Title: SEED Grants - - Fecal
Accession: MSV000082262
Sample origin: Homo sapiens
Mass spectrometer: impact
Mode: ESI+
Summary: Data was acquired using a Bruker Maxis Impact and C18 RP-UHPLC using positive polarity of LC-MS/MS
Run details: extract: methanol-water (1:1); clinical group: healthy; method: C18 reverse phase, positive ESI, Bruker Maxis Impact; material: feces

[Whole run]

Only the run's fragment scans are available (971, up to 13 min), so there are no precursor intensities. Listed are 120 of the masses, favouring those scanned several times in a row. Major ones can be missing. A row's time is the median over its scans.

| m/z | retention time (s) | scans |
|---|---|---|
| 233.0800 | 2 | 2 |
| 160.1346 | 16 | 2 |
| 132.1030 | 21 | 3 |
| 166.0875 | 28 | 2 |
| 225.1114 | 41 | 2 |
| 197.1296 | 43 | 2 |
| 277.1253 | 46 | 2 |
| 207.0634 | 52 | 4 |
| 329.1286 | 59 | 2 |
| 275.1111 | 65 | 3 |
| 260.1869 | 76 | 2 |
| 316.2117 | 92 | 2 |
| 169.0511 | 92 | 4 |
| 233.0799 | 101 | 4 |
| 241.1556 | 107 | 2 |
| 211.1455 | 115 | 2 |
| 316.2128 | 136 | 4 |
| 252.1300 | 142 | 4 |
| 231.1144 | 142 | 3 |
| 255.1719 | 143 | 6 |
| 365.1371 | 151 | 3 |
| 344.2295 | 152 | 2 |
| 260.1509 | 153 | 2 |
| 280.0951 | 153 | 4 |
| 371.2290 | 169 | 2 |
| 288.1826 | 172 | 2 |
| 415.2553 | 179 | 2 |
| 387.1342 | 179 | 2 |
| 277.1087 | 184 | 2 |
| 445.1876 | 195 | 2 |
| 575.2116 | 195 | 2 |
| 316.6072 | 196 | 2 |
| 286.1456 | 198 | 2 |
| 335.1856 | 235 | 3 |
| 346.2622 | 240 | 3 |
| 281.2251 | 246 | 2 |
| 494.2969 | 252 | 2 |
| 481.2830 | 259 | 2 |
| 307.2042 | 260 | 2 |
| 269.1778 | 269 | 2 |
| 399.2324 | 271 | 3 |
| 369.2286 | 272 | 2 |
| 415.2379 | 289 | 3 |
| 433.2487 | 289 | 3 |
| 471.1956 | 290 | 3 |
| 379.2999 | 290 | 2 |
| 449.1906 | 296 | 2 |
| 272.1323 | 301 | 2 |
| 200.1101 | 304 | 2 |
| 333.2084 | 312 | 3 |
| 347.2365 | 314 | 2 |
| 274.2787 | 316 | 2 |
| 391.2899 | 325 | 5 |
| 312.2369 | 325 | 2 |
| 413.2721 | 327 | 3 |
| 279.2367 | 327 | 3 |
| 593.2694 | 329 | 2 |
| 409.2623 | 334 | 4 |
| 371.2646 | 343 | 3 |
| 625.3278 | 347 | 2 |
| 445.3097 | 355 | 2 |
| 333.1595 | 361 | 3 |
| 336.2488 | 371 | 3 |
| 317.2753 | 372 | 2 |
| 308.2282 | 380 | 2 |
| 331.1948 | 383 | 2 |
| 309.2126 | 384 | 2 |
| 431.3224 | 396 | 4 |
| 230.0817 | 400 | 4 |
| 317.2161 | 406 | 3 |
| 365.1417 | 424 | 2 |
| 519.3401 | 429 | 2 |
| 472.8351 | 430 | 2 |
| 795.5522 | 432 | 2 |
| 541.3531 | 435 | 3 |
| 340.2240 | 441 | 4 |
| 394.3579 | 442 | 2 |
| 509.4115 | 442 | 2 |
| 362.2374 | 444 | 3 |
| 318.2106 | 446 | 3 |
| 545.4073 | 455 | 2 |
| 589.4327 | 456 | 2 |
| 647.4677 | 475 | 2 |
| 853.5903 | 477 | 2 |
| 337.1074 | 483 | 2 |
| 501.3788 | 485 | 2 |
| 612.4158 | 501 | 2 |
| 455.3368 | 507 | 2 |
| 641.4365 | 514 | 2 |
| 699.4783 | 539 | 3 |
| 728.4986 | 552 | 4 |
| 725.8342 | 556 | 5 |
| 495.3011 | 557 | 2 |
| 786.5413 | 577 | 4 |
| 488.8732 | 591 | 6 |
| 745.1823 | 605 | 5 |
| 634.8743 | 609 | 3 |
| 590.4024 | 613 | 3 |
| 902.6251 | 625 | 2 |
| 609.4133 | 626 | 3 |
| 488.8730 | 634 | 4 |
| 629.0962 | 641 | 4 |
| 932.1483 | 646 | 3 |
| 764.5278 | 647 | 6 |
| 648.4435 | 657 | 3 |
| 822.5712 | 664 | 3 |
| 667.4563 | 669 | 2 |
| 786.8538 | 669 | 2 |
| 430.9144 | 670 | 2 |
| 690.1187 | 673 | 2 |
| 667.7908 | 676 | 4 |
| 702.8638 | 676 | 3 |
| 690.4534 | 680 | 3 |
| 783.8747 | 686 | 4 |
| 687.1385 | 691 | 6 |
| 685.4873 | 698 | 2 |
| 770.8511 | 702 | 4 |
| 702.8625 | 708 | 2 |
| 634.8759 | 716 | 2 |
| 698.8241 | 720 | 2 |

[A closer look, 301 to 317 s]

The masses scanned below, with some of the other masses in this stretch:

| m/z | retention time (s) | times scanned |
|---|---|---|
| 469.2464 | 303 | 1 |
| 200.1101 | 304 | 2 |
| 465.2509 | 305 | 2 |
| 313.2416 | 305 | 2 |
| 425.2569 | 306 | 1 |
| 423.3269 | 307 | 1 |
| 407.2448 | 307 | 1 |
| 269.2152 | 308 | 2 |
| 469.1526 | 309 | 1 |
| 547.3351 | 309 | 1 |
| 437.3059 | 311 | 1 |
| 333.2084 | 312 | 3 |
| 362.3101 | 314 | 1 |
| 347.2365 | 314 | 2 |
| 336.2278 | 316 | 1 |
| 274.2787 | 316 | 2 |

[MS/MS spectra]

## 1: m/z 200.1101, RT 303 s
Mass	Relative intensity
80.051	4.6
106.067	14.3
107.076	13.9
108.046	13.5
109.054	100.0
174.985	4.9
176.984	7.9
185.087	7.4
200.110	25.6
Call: Fragments: 108.046 C6H6NO+, 106.067 C7H8N+. Tentatively 3-(4-methylanilino)phenol, Cc1ccc(Nc2cccc(O)c2)cc1 or a related isomer (C13H13NO, [M+H]+).

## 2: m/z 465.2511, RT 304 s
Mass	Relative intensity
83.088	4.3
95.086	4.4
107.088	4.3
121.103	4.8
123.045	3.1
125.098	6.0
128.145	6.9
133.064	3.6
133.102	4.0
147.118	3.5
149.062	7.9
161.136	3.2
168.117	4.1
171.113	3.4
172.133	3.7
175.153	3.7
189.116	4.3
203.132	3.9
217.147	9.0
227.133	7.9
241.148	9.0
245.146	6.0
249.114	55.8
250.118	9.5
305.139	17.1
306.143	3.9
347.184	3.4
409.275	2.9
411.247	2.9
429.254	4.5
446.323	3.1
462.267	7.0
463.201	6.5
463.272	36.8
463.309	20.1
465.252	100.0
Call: By mass alone: 128.145 C8H18N+, 125.098 C8H13O+, 121.103 C9H13+, 83.088 C6H11+. Formula: undetermined. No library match.

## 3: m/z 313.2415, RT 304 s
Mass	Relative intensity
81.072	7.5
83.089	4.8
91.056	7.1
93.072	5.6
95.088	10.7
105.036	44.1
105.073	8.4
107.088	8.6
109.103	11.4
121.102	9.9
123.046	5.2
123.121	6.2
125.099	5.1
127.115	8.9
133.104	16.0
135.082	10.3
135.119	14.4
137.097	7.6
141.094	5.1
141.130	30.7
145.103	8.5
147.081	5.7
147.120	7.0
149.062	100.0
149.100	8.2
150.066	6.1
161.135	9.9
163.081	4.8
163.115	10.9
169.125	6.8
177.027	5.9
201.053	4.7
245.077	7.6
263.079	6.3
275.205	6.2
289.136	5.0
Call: Best ion formula, uncertain: C18H33O4+. A better scan would help confirm this.

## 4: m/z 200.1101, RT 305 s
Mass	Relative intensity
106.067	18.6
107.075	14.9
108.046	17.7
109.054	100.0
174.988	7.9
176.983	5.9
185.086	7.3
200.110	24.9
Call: Tentatively 3-(4-methylanilino)phenol, Cc1ccc(Nc2cccc(O)c2)cc1 or a related isomer (C13H13NO, [M+H]+). Likely class: Benzene and substituted derivatives.

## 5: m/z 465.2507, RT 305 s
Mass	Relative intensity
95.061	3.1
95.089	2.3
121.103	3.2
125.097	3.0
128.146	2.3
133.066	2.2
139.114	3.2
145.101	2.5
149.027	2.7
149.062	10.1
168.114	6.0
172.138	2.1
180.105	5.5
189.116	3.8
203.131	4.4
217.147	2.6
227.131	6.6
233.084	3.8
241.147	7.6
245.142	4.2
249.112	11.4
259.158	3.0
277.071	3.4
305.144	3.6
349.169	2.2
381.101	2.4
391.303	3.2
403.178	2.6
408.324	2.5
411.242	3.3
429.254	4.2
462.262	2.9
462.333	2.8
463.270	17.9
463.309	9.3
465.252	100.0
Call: By mass alone: 121.103 C9H13+, 95.061 C5H7N2+. Formula: undetermined. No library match.

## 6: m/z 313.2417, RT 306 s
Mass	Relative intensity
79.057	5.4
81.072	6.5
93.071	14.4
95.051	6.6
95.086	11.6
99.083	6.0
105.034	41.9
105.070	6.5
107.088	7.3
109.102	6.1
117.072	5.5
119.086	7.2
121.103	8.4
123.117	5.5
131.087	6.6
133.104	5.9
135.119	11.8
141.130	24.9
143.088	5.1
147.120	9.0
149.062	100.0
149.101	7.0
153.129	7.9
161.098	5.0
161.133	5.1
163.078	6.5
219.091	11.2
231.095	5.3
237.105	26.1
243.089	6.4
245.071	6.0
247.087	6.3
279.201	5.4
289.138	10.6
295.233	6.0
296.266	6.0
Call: The ion is C18H33O4+. A better scan would help confirm this. Much of the strong signal is not assigned to this ion.

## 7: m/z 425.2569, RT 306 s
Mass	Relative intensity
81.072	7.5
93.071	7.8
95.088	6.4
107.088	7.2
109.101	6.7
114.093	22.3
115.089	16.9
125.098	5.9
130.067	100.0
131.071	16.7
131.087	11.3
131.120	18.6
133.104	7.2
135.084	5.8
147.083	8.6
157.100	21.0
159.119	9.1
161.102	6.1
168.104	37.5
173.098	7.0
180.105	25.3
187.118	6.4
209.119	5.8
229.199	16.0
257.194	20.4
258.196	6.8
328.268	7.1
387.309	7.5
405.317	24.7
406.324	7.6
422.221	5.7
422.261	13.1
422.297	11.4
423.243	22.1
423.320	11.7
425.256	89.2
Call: By mass alone: 125.098 C8H13O+, 93.071 C7H9+. Formula: undetermined. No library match.

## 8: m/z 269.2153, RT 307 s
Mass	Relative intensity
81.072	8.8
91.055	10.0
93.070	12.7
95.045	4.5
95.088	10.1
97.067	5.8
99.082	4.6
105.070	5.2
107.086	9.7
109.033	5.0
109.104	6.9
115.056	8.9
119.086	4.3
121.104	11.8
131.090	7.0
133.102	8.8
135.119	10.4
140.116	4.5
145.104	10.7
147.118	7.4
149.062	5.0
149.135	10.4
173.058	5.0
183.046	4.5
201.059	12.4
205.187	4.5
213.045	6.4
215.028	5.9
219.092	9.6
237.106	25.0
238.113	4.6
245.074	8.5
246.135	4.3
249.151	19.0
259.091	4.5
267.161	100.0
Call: By mass alone: 135.119 C10H15+, 95.088 C7H11+. Formula: undetermined. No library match.

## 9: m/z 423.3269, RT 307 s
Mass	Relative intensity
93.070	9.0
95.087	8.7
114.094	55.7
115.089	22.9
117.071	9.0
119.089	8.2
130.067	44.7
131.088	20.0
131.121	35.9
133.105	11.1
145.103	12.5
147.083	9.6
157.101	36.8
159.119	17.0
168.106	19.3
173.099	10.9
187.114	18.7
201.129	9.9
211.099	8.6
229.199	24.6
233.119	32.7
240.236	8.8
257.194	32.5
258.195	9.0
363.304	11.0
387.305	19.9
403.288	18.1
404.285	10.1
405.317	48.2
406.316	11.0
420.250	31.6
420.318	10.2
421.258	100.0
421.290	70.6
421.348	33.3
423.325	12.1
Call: Precursor loses H2O to 405.317, 2 H2O to 387.305, C2H4O2 to 363.304. Best ion formula, uncertain: C24H43N2O4+. A better scan would help confirm this. Much of the strong signal is not assigned to this ion.

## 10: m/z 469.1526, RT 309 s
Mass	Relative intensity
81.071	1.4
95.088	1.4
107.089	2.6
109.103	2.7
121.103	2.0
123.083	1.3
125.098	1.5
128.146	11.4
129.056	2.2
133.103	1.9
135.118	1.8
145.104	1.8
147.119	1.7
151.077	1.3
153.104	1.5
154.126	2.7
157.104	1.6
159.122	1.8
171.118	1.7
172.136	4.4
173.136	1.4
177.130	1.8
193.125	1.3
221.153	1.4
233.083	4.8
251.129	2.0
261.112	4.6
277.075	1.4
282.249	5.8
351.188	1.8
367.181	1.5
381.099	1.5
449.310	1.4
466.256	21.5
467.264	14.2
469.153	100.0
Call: By mass alone: 153.104 C8H13N2O+, 135.118 C10H15+, 125.098 C8H13O+, 121.103 C9H13+, 81.071 C6H9+. Formula: undetermined. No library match.

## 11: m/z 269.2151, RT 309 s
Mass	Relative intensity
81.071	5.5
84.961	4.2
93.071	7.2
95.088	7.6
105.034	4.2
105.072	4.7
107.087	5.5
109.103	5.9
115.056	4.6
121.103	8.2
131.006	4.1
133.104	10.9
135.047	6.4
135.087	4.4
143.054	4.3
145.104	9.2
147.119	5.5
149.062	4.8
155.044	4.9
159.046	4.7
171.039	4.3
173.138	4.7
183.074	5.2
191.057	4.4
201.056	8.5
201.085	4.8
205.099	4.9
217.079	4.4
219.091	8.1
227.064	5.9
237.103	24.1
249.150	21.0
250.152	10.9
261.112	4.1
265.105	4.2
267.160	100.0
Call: By mass alone: 121.103 C9H13+, 109.103 C8H13+, 107.087 C8H11+, 81.071 C6H9+. Formula: undetermined. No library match.

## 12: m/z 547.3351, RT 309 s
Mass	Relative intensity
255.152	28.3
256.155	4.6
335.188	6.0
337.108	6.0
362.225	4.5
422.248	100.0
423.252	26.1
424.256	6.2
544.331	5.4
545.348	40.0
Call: Best ion formula, uncertain: C32H43N4O4+. A better scan would help confirm this.

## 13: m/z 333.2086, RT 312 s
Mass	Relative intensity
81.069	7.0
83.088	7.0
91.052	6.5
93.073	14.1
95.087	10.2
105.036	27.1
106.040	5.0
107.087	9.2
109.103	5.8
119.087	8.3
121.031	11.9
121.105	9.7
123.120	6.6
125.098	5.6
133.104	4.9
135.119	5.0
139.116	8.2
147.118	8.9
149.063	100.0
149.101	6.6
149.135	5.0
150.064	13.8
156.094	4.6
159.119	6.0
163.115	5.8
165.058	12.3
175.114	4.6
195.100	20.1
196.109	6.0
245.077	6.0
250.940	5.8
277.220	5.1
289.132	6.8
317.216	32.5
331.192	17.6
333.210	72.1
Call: By mass alone: 109.103 C8H13+, 107.087 C8H11+, 95.087 C7H11+. Formula candidates: C17H33O4S+ 0.16. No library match.

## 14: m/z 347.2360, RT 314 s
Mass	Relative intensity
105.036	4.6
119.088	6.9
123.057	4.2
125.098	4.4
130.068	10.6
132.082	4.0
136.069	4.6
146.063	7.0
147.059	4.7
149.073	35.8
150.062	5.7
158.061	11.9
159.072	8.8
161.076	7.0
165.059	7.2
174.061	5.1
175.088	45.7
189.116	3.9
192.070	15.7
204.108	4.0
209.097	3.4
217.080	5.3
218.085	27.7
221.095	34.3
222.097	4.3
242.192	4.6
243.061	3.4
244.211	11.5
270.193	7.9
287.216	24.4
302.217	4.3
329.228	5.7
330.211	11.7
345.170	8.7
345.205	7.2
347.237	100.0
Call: Precursor loses NH3 to 330.211, H2O to 329.228, C2H4O2 to 287.216. The ion is C20H31N2O3+. A better scan would help confirm this.

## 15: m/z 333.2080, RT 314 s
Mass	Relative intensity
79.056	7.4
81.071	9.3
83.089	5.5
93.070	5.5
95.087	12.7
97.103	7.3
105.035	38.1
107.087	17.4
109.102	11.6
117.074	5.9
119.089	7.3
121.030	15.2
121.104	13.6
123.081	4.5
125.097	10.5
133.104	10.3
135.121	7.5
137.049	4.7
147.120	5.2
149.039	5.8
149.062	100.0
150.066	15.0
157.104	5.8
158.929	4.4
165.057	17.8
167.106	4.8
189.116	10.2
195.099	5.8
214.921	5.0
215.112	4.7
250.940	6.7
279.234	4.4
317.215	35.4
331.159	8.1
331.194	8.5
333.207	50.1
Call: Best ion formula, uncertain: C20H29O4+. A better scan would help confirm this.

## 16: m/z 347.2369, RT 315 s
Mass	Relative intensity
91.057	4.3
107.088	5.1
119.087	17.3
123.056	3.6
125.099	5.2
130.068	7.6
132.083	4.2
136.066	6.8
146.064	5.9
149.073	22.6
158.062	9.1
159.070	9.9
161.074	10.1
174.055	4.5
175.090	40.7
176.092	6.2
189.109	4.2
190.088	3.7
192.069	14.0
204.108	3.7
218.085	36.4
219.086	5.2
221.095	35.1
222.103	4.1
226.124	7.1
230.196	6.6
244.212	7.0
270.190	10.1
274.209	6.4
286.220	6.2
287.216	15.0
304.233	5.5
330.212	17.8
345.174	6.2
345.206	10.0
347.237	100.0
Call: Precursor loses NH3 to 330.212, HNCO to 304.233, C2H4O2 to 287.216. The ion is C20H31N2O3+. A better scan would help confirm this.

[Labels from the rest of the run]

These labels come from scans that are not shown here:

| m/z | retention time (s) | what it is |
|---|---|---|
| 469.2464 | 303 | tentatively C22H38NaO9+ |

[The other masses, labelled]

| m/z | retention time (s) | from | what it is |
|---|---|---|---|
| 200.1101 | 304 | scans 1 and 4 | tentatively 3-(4-methylanilino)phenol or an isomer, C13H13NO [M+H]+ |
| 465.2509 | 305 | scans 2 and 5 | unlabelled |
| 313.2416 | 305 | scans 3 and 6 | tentatively C18H33O4+ |
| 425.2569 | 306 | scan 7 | unlabelled |
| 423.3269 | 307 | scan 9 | tentatively C24H43N2O4+ (the spectrum may be mixed) |
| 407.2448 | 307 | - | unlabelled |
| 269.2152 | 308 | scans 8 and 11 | unlabelled |
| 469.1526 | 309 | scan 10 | unlabelled |
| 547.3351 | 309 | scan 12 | tentatively C32H43N4O4+ |
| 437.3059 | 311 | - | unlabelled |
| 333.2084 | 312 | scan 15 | tentatively C20H29O4+ |
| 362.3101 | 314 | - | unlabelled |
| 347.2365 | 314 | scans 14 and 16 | probably C20H31N2O3+ |
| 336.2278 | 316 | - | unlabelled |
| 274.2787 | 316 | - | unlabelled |